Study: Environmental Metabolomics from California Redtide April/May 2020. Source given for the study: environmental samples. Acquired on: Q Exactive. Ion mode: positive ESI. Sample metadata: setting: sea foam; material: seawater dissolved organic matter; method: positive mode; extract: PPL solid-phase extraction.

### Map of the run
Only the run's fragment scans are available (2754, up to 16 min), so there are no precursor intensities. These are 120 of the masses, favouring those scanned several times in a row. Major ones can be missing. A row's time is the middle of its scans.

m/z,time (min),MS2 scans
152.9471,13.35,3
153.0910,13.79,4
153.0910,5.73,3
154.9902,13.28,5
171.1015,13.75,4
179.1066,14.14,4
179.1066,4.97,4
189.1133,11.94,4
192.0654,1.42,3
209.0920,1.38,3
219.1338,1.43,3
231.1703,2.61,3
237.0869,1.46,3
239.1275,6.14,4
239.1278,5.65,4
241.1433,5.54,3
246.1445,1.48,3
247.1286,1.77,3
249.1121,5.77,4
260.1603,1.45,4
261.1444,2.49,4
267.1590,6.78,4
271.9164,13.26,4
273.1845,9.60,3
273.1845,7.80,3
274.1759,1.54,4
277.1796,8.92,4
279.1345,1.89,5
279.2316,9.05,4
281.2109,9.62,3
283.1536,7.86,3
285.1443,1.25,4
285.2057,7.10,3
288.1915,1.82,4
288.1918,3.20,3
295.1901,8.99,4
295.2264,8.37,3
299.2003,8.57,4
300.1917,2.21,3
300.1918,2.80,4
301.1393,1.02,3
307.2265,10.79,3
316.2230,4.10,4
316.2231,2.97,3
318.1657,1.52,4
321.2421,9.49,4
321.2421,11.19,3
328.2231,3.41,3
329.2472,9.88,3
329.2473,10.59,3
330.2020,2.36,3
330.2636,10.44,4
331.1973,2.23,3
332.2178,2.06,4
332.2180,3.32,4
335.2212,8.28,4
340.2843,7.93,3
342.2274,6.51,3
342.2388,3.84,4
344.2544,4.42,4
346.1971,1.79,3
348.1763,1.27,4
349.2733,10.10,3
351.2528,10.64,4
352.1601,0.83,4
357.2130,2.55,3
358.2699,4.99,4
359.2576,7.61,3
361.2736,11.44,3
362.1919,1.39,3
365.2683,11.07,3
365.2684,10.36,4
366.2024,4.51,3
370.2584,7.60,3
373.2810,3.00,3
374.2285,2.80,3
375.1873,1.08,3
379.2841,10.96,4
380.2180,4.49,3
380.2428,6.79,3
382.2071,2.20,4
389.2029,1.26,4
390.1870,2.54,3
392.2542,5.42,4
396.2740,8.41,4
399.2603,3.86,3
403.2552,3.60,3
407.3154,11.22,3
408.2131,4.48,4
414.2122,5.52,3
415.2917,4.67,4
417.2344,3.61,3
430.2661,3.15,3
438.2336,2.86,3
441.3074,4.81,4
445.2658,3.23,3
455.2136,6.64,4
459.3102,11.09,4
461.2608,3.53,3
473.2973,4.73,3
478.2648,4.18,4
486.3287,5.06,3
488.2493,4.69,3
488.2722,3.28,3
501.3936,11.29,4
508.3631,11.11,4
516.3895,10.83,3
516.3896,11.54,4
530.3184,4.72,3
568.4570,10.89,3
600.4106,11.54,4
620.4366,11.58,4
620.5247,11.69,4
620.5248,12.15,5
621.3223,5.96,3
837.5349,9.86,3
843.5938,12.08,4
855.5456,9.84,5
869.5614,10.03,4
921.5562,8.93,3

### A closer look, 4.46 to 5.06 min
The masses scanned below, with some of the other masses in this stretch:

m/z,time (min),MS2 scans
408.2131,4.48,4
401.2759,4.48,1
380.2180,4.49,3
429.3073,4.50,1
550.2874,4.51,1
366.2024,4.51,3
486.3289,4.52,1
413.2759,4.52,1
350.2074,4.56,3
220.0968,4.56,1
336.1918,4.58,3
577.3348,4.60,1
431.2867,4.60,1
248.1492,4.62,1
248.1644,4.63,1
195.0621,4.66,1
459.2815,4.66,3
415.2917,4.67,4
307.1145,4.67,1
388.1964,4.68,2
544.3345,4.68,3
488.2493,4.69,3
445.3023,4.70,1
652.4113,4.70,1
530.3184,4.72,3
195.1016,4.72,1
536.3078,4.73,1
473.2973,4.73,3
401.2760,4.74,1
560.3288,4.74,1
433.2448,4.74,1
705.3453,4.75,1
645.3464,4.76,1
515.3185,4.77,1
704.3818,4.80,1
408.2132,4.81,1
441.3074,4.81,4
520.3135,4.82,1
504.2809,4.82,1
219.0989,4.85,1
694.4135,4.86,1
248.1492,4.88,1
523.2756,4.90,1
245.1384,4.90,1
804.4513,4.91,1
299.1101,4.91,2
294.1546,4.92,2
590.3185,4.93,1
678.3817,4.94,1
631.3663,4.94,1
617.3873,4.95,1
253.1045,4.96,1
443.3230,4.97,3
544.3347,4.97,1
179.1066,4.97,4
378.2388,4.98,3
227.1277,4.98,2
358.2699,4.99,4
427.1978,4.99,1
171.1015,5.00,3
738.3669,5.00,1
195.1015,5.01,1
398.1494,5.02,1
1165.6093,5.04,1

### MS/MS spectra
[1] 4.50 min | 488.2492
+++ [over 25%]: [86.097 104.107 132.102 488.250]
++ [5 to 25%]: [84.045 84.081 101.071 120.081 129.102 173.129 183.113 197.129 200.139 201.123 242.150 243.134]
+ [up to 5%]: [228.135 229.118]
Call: Low-mass fragments fit 173.129 C8H17N2O2+, 132.102 C6H14NO2+, 129.102 C6H13N2O+, 120.081 C8H10N+, 104.107 C5H14NO+, 101.071 C4H9N2O+, 86.097 C5H12N+, 84.081 C5H10N+, 84.045 C4H6NO+. No formula scored well. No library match.

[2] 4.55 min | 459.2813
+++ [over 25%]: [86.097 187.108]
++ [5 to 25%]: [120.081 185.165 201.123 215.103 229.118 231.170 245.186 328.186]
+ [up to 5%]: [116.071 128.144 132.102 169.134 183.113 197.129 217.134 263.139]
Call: Tentatively CCC(C)C(N)C(=O)NC(CC(C)C)C(=O)NC(CC(=O)O)C(=O)NC(C(=O)O)C(C)C or a related isomer (C21H38N4O7, [M+H]+). Estimated probability 0.52.
Peak formulas, by exact mass: 328.186 C15H26N3O5+ loss of C6H13NO2 | 245.186 C12H25N2O3+ | 231.170 C11H23N2O3+ | 229.118 C10H17N2O4+ | 215.103 C9H15N2O4+ | 201.123 C9H17N2O3+ | 187.108 C8H15N2O3+ | 185.165 C10H21N2O+ | 132.102 C6H14NO2+ | 120.081 C8H10N+ | 86.097 C5H12N+

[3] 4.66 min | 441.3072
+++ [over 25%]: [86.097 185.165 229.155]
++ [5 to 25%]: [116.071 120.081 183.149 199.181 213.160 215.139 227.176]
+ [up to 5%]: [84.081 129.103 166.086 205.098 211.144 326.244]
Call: Ion C22H41N4O5+, likely [M+H]+ of C22H40N4O5; structure open. Estimated probability 0.99.
Peak formulas, by exact mass: 326.244 C17H32N3O3+ loss of C5H9NO2 | 229.155 C11H21N2O3+ | 227.176 C12H23N2O2+ | 215.139 C10H19N2O3+ | 213.160 C11H21N2O2+ | 199.181 C11H23N2O+ | 185.165 C10H21N2O+ | 183.149 C10H19N2O+ | 120.081 C8H10N+ | 116.071 C5H10NO2+ | 86.097 C5H12N+

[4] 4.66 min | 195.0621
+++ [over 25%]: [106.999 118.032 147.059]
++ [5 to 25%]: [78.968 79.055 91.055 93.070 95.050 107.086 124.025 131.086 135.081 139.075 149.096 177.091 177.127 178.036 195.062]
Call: Ion C6H15N2OS2+, likely [M+H]+ of C6H14N2OS2; structure open. Estimated probability 0.94.
Peak formulas, by exact mass: 195.062 C6H15N2OS2+ (precursor) | 178.036 C6H12NOS2+ loss of NH3 | 147.059 C5H11N2OS+ loss of CH4S | 124.025 C3H10NS2+ loss of C3H5NO | 118.032 C4H8NOS+ loss of C2H7NS | 106.999 C3H7S2+ loss of C3H8N2O | 95.050 C6H7O+ | 79.055 C6H7+ | 78.968 CH3S2+ loss of C5H12N2O
Structure candidates for C6H14N2OS2 [M+H]+, most likely first: 0.21 CSSCCNC(=O)CCN (in silico) | 0.79 none of these

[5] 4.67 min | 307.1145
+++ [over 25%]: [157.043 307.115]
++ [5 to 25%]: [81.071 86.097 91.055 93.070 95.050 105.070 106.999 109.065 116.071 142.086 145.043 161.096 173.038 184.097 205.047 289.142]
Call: Formula candidates: C12H23N2O3S2+ 0.75. If right, neutral C12H22N2O3S2, [M+H]+. Assuming C12H23N2O3S2+: assigned product ions: 205.047 C7H13N2OS2+, 184.097 C9H14NO3+, 173.038 C6H9N2O2S+, 161.096 C11H13O+, 157.043 C6H9N2OS+, 145.043 C5H9N2OS+, 142.086 C7H12NO2+, 116.071 C5H10NO2+, 109.065 C7H9O+, 106.999 C3H7S2+, 105.070 C8H9+, 95.050 C6H7O+, 93.070 C7H9+, 91.055 C7H7+, 86.097 C5H12N+, 81.071 C6H9+. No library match.

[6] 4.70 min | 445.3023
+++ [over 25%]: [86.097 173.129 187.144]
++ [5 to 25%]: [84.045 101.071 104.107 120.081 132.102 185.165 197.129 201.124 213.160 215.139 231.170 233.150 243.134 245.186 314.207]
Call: Ion C21H41N4O6+, likely [M+H]+ of C21H40N4O6; structure open. Estimated probability 0.98.
Peak formulas, by exact mass: 245.186 C12H25N2O3+ | 243.134 C11H19N2O4+ | 233.150 C10H21N2O4+ | 231.170 C11H23N2O3+ | 215.139 C10H19N2O3+ | 213.160 C11H21N2O2+ | 201.124 C9H17N2O3+ | 197.129 C10H17N2O2+ | 187.144 C9H19N2O2+ | 185.165 C10H21N2O+ | 173.129 C8H17N2O2+ | 132.102 C6H14NO2+ | 120.081 C8H10N+ | 104.107 C5H14NO+ | 101.071 C4H9N2O+ | 86.097 C5H12N+ | 84.045 C4H6NO+

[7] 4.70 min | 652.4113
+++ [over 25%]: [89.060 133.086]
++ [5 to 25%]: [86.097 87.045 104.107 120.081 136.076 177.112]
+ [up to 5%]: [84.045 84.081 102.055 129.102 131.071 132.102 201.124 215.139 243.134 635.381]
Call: Tentative composition C28H62NO15+. Estimated probability 0.90.
Peak formulas, by exact mass: 177.112 C8H17O4+ | 131.071 C6H11O3+ | 89.060 C4H9O2+ | 87.045 C4H7O2+

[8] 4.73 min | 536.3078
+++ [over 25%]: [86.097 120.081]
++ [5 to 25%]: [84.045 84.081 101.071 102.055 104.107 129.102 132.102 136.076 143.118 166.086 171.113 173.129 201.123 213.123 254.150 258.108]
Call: Tentative composition C26H42N5O7+. The call may need more than this one scan. Estimated probability 0.77.
Peak formulas, by exact mass: 258.108 C10H16N3O5+ | 254.150 C12H20N3O3+ | 213.123 C10H17N2O3+ | 201.123 C9H17N2O3+ | 173.129 C8H17N2O2+ | 171.113 C8H15N2O2+ | 166.086 C9H12NO2+ | 143.118 C7H15N2O+ | 136.076 C8H10NO+ | 132.102 C6H14NO2+ | 129.102 C6H13N2O+ | 120.081 C8H10N+ | 104.107 C5H14NO+ | 102.055 C4H8NO2+ | 101.071 C4H9N2O+ | 86.097 C5H12N+ | 84.081 C5H10N+ | 84.045 C4H6NO+
Structure candidates for C26H41N5O7 [M+H]+, most likely first: 0.14 CCC(C)C(N)C(=O)NC(CCC(=O)O)C(=O)NC(CCCCN)C(=O)NC(Cc1ccccc1)C(=O)O (in silico) | 0.86 none of these

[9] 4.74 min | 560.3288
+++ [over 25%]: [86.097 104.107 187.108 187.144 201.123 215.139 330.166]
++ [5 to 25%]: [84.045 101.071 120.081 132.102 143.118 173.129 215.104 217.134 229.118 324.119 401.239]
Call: Tentative composition C25H46N5O9+. This ion alone may not settle the call. Estimated probability 0.72.
Peak formulas, by exact mass: 401.239 C18H33N4O6+ loss of C7H13NO3 | 330.166 C14H24N3O6+ | 229.118 C10H17N2O4+ | 217.134 C13H17N2O+ | 215.139 C10H19N2O3+ | 215.104 C9H15N2O4+ | 201.123 C9H17N2O3+ | 187.144 C9H19N2O2+ | 187.108 C8H15N2O3+ | 173.129 C8H17N2O2+ | 143.118 C7H15N2O+ | 132.102 C6H14NO2+ | 120.081 C8H10N+ | 104.107 C5H14NO+ | 101.071 C4H9N2O+ | 86.097 C5H12N+ | 84.045 C4H6NO+

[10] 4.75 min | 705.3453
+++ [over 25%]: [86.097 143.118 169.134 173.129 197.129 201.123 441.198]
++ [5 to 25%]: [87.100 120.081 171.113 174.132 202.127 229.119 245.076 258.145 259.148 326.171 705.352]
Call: Low-mass fragments fit 173.129 C8H17N2O2+, 171.113 C8H15N2O2+, 169.134 C9H17N2O+, 143.118 C7H15N2O+, 120.081 C8H10N+, 86.097 C5H12N+. Formula candidates: C33H49N6O11+ 0.09. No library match.

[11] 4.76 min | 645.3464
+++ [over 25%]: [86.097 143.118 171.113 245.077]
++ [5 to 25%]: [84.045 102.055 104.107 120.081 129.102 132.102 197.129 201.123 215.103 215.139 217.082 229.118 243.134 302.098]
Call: Low-mass fragments fit 171.113 C8H15N2O2+, 143.118 C7H15N2O+, 132.102 C6H14NO2+, 129.102 C6H13N2O+, 120.081 C8H10N+, 104.107 C5H14NO+, 102.055 C4H8NO2+, 86.097 C5H12N+, 84.045 C4H6NO+. No formula scored well. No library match.

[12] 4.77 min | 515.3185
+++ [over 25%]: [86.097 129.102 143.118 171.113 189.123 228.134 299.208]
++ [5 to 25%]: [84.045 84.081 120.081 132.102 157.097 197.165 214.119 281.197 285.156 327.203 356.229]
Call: Low-mass fragments fit 171.113 C8H15N2O2+, 157.097 C7H13N2O2+, 143.118 C7H15N2O+, 132.102 C6H14NO2+, 129.102 C6H13N2O+, 120.081 C8H10N+, 86.097 C5H12N+, 84.081 C5H10N+. Formula candidates: C23H43N6O7+ 0.40. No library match.

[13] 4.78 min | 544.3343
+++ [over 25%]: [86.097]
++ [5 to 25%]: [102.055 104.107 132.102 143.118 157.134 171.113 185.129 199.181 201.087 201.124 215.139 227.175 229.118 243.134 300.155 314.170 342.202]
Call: Ion C25H46N5O8+, likely [M+H]+ of C25H45N5O8; structure open. Estimated probability 0.82.
Peak formulas, by exact mass: 342.202 C16H28N3O5+ | 300.155 C13H22N3O5+ | 243.134 C11H19N2O4+ | 229.118 C10H17N2O4+ | 227.175 C12H23N2O2+ | 215.139 C10H19N2O3+ | 201.124 C9H17N2O3+ | 201.087 C8H13N2O4+ | 199.181 C11H23N2O+ | 185.129 C9H17N2O2+ | 171.113 C8H15N2O2+ | 157.134 C8H17N2O+ | 143.118 C7H15N2O+ | 132.102 C6H14NO2+ | 104.107 C5H14NO+ | 102.055 C4H8NO2+ | 86.097 C5H12N+

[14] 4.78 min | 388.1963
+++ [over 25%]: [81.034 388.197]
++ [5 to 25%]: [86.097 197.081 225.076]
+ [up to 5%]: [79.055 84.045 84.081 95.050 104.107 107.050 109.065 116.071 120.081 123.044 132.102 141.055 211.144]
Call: Low-mass fragments fit 141.055 C7H9O3+, 132.102 C6H14NO2+, 120.081 C8H10N+, 116.071 C5H10NO2+, 107.050 C7H7O+, 104.107 C5H14NO+, 95.050 C6H7O+, 86.097 C5H12N+, 84.045 C4H6NO+. No formula scored well. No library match.

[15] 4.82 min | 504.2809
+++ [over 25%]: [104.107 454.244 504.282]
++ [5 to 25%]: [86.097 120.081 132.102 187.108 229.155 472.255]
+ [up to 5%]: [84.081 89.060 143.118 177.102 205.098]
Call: Tentative composition C25H38N5O6+. The call may need more than this one scan. Estimated probability 0.61.
Peak formulas, by exact mass: 504.282 C25H38N5O6+ (precursor) | 472.255 C24H34N5O5+ loss of CH4O | 229.155 C11H21N2O3+ | 187.108 C8H15N2O3+ | 132.102 C6H14NO2+ | 120.081 C8H10N+ | 104.107 C5H14NO+ | 86.097 C5H12N+

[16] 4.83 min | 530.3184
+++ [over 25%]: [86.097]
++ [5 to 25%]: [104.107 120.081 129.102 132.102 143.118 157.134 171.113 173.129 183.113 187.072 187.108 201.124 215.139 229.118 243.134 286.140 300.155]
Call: Ion C24H44N5O8+, likely [M+H]+ of C24H43N5O8; structure open. Estimated probability 0.81.
Peak formulas, by exact mass: 300.155 C13H22N3O5+ | 286.140 C12H20N3O5+ | 243.134 C11H19N2O4+ | 229.118 C10H17N2O4+ | 215.139 C10H19N2O3+ | 201.124 C9H17N2O3+ | 187.108 C8H15N2O3+ | 187.072 C7H11N2O4+ | 183.113 C9H15N2O2+ | 173.129 C8H17N2O2+ | 171.113 C8H15N2O2+ | 157.134 C8H17N2O+ | 143.118 C7H15N2O+ | 132.102 C6H14NO2+ | 129.102 C6H13N2O+ | 120.081 C8H10N+ | 104.107 C5H14NO+ | 86.097 C5H12N+

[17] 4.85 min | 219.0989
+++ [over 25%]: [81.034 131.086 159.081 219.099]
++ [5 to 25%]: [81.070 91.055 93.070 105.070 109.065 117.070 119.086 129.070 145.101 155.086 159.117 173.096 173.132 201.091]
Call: Low-mass fragments fit 119.086 C9H11+, 109.065 C7H9O+, 105.070 C8H9+, 93.070 C7H9+, 91.055 C7H7+, 81.070 C6H9+. No formula scored well. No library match.

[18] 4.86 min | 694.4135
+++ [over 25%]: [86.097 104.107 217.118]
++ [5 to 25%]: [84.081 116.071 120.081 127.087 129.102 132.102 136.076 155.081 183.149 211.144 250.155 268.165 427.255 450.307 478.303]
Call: Tentative composition C33H56N7O9+. Estimated probability 0.63.
Peak formulas, by exact mass: 427.255 C20H35N4O6+ | 268.165 C13H22N3O3+ | 250.155 C13H20N3O2+ | 217.118 C9H17N2O4+ | 211.144 C11H19N2O2+ | 183.149 C10H19N2O+ | 155.081 C7H11N2O2+ | 136.076 C8H10NO+ | 132.102 C6H14NO2+ | 129.102 C6H13N2O+ | 127.087 C6H11N2O+ | 120.081 C8H10N+ | 116.071 C5H10NO2+ | 104.107 C5H14NO+ | 86.097 C5H12N+ | 84.081 C5H10N+

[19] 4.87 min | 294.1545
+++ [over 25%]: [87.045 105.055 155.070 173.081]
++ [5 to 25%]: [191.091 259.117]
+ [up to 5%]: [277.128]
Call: [M+NH4]+ of C12H20O7; best candidate, uncertain: 3R-[3R-(3R-Hydroxybutyryloxy)-butyryloxy)buteric acid, CC(O)CC(=O)OC(C)CC(=O)OC(C)CC(=O)O. Estimated probability 0.70.
Peak formulas, by exact mass: 259.117 C12H19O6+ loss of H2O + NH3 | 191.091 C8H15O5+ loss of C4H9NO2 | 173.081 C8H13O4+ loss of C4H11NO3 | 155.070 C8H11O3+ | 105.055 C4H9O3+ loss of C8H15NO4 | 87.045 C4H7O2+
Structure candidates for C12H20O7 [M+NH4]+, most likely first: 0.70 3R-[3R-(3R-Hydroxybutyryloxy)-butyryloxy)buteric acid, CC(O)CC(=O)OC(C)CC(=O)OC(C)CC(=O)O | 0.30 none of these

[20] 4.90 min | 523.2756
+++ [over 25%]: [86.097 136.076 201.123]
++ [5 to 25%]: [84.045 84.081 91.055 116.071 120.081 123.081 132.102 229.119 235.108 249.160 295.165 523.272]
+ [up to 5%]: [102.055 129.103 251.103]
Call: Ion C25H39N4O8+, likely [M+H]+ of C25H38N4O8; structure open. Estimated probability 0.87.
Peak formulas, by exact mass: 523.272 C25H39N4O8+ (precursor) | 295.165 C15H23N2O4+ | 251.103 C12H15N2O4+ | 249.160 C14H21N2O2+ | 235.108 C12H15N2O3+ | 229.119 C10H17N2O4+ | 201.123 C9H17N2O3+ | 136.076 C8H10NO+ | 132.102 C6H14NO2+ | 129.103 C6H13N2O+ | 120.081 C8H10N+ | 116.071 C5H10NO2+ | 102.055 C4H8NO2+ | 91.055 C7H7+ | 86.097 C5H12N+ | 84.081 C5H10N+ | 84.045 C4H6NO+

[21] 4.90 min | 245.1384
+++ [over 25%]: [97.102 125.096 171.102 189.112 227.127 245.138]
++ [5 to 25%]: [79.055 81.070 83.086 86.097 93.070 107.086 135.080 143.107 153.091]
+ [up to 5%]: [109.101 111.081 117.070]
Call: Losses from the precursor: H2O to 227.127, C6H10O5 to 83.086. Low-mass fragments fit 171.102 C9H15O3+, 143.107 C8H15O2+, 125.096 C8H13O+, 107.086 C8H11+, 97.102 C7H13+, 93.070 C7H9+, 86.097 C5H12N+, 83.086 C6H11+, 81.070 C6H9+, 79.055 C6H7+. No formula scored well. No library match.

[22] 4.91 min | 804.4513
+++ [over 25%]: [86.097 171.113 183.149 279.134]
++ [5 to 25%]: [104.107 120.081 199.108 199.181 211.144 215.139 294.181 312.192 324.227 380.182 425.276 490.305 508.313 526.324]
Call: Low-mass fragments fit 171.113 C8H15N2O2+, 120.081 C8H10N+, 104.107 C5H14NO+, 86.097 C5H12N+. No formula scored well. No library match.

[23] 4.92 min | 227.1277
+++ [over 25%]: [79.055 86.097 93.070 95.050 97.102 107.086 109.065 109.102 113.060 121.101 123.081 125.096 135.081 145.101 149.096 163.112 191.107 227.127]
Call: Losses from the precursor: 2 H2O to 191.107, CH2O2 + H2O to 163.112. Low-mass fragments fit 163.112 C11H15O+, 149.096 C10H13O+, 135.081 C9H11O+, 125.096 C8H13O+, 113.060 C6H9O2+, 109.102 C8H13+, 109.065 C7H9O+, 107.086 C8H11+, 97.102 C7H13+, 95.050 C6H7O+, 93.070 C7H9+, 86.097 C5H12N+. No formula scored well. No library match.

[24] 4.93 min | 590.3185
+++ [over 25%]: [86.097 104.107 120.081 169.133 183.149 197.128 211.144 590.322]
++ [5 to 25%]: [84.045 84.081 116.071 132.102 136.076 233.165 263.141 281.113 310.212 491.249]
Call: Low-mass fragments fit 169.133 C9H17N2O+, 136.076 C8H10NO+, 132.102 C6H14NO2+, 120.081 C8H10N+, 116.071 C5H10NO2+, 104.107 C5H14NO+, 86.097 C5H12N+, 84.081 C5H10N+. No formula scored well. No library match.

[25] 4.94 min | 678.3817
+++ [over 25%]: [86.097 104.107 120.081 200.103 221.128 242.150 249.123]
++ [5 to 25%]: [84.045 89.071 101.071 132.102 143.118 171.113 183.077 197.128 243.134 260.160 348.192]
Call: Low-mass fragments fit 171.113 C8H15N2O2+, 143.118 C7H15N2O+, 132.102 C6H14NO2+, 120.081 C8H10N+, 104.107 C5H14NO+, 101.071 C4H9N2O+, 89.071 C3H9N2O+, 86.097 C5H12N+, 84.045 C4H6NO+. No formula scored well. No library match.

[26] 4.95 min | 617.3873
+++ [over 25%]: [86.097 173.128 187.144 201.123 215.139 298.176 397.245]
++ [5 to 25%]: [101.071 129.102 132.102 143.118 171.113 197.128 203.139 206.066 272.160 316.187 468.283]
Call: Tentative composition C28H53N6O9+. The call may need more than this one scan. Estimated probability 0.71.
Peak formulas, by exact mass: 468.283 C22H38N5O6+ loss of C6H15NO3 | 316.187 C14H26N3O5+ | 298.176 C14H24N3O4+ | 272.160 C12H22N3O4+ | 215.139 C10H19N2O3+ | 206.066 C7H12NO6+ | 203.139 C9H19N2O3+ | 201.123 C9H17N2O3+ | 197.128 C10H17N2O2+ | 187.144 C9H19N2O2+ | 173.128 C8H17N2O2+ | 171.113 C8H15N2O2+ | 143.118 C7H15N2O+ | 132.102 C6H14NO2+ | 129.102 C6H13N2O+ | 101.071 C4H9N2O+ | 86.097 C5H12N+
Structure candidates for C28H52N6O9 [M+H]+, most likely first: 0.31 CCC(=O)NCCCCCN(O)C(=O)CCC(=O)NCCCCCN(O)C(=O)CCC(=O)NCCCCCN(O)C(C)=O | 0.69 none of these

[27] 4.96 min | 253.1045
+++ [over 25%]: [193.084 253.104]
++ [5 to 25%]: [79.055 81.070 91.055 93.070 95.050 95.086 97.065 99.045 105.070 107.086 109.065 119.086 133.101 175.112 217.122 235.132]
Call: Ion C11H18NaO5+, likely [M+Na]+ of C11H18O5; structure open. Estimated probability 0.79.
Peak formulas, by exact mass: 253.104 C11H18NaO5+ (precursor) | 193.084 C9H14NaO3+ loss of C2H4O2 | 119.086 C9H11+ | 109.065 C7H9O+ loss of C4H9NaO4 | 107.086 C8H11+ loss of C3H7NaO5 | 105.070 C8H9+ | 99.045 C5H7O2+ loss of C6H11NaO3 | 97.065 C6H9O+ loss of C5H9NaO4 | 95.086 C7H11+ loss of C4H7NaO5 | 95.050 C6H7O+ loss of C5H11NaO4 | 93.070 C7H9+ loss of C4H9NaO5 | 91.055 C7H7+ | 81.070 C6H9+ loss of C5H9NaO5 | 79.055 C6H7+ loss of C5H11NaO5

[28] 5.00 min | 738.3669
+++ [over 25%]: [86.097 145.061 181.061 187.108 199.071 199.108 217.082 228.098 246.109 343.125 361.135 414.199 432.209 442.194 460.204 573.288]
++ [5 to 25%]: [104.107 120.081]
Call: Low-mass fragments fit 145.061 C5H9N2O3+, 120.081 C8H10N+, 104.107 C5H14NO+, 86.097 C5H12N+. No formula scored well. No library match.

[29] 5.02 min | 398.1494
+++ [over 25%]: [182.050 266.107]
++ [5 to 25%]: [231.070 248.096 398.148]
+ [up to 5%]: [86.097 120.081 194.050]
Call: Likely 2-Methylthioribosyl-trans-zeatin, CSc1nc(NCC=C(C)CO)c2ncn(C3OC(CO)C(O)C3O)c2n1 (C16H23N5O5S, [M+H]+). Estimated probability 0.70.
Peak formulas, by exact mass: 398.148 C16H24N5O5S+ (precursor) | 266.107 C11H16N5OS+ (piece *n1cnc2c(NCC=C(C)CO)nc(SC)nc21) | 231.070 C11H11N4S+ loss of C5H13NO5 | 182.050 C6H8N5S+ | 86.097 C5H12N+
Structure candidates for C16H23N5O5S [M+H]+, most likely first: 0.70 2-Methylthioribosyl-trans-zeatin, CSc1nc(NCC=C(C)CO)c2ncn(C3OC(CO)C(O)C3O)c2n1 | 0.30 none of these

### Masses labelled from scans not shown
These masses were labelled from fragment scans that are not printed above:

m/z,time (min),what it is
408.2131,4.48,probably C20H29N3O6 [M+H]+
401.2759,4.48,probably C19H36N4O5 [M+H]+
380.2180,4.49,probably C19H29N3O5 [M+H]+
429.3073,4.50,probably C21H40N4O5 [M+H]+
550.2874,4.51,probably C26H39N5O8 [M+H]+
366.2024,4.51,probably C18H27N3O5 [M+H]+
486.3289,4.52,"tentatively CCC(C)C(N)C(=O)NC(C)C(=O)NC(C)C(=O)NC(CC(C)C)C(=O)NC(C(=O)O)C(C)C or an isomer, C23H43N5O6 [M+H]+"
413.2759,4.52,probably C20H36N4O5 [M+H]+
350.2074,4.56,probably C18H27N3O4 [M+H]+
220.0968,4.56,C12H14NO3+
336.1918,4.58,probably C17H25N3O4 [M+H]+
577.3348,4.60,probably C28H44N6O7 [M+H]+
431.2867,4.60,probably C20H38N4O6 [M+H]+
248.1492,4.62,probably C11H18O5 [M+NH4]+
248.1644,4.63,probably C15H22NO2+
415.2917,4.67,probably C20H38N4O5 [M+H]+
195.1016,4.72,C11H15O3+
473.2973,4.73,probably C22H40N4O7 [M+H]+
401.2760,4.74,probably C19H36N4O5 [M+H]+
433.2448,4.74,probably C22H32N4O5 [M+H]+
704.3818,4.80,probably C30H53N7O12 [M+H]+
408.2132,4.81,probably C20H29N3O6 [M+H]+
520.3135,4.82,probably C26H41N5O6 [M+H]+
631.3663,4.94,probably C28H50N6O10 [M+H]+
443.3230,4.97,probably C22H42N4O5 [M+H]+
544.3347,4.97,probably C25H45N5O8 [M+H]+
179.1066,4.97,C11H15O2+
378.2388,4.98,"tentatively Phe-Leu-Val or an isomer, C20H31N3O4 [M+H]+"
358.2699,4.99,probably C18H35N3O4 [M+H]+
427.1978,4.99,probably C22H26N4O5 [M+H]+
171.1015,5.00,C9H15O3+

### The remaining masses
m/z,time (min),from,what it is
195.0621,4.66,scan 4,probably C6H14N2OS2 [M+H]+
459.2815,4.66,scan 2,"tentatively CCC(C)C(N)C(=O)NC(CC(C)C)C(=O)NC(CC(=O)O)C(=O)NC(C(=O)O)C(C)C or an isomer, C21H38N4O7 [M+H]+"
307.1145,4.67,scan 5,no label
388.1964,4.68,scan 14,no label
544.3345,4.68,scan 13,probably C25H45N5O8 [M+H]+
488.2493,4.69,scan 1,no label
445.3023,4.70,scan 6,probably C21H40N4O6 [M+H]+
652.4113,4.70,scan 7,tentatively C28H62NO15+
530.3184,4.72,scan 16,probably C24H43N5O8 [M+H]+
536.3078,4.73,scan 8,tentatively C26H42N5O7+
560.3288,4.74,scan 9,tentatively C25H46N5O9+
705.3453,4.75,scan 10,no label
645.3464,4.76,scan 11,no label
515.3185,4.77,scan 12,no label
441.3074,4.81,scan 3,probably C22H40N4O5 [M+H]+
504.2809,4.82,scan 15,tentatively C25H38N5O6+
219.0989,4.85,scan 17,no label
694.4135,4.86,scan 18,tentatively C33H56N7O9+
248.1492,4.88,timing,probably [M+NH4]+ of the molecule that gives 253.1045 (C11H18O5)
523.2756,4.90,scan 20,probably C25H38N4O8 [M+H]+
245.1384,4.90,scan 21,no label
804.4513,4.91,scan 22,no label
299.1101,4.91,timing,probably [M+Na]+ of the molecule that gives 294.1546 (C12H20O7)
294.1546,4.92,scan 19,"tentatively 3R-[3R-(3R-Hydroxybutyryloxy)-butyryloxy)buteric acid, C12H20O7 [M+NH4]+"
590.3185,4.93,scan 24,no label
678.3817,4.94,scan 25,no label
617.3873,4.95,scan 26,tentatively C28H53N6O9+
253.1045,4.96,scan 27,probably C11H18O5 [M+Na]+
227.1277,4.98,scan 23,no label
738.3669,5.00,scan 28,no label
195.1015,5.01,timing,probably [M+H-2H2O]+ of the molecule that gives 253.1045 (C11H18O5)
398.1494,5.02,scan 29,"likely 2-Methylthioribosyl-trans-zeatin, C16H23N5O5S [M+H]+"
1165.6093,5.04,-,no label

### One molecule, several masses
- At 4.92 min, 2 masses probably come from one molecule, tentatively 3R-[3R-(3R-Hydroxybutyryloxy)-butyryloxy)buteric acid (C12H20O7): 294.1546 [M+NH4]+ and 299.1101 [M+Na]+.
- At 4.96 min, 3 masses probably come from one molecule, C11H18O5: 253.1045 [M+Na]+, 248.1492 [M+NH4]+ and 195.1015 [M+H-2H2O]+.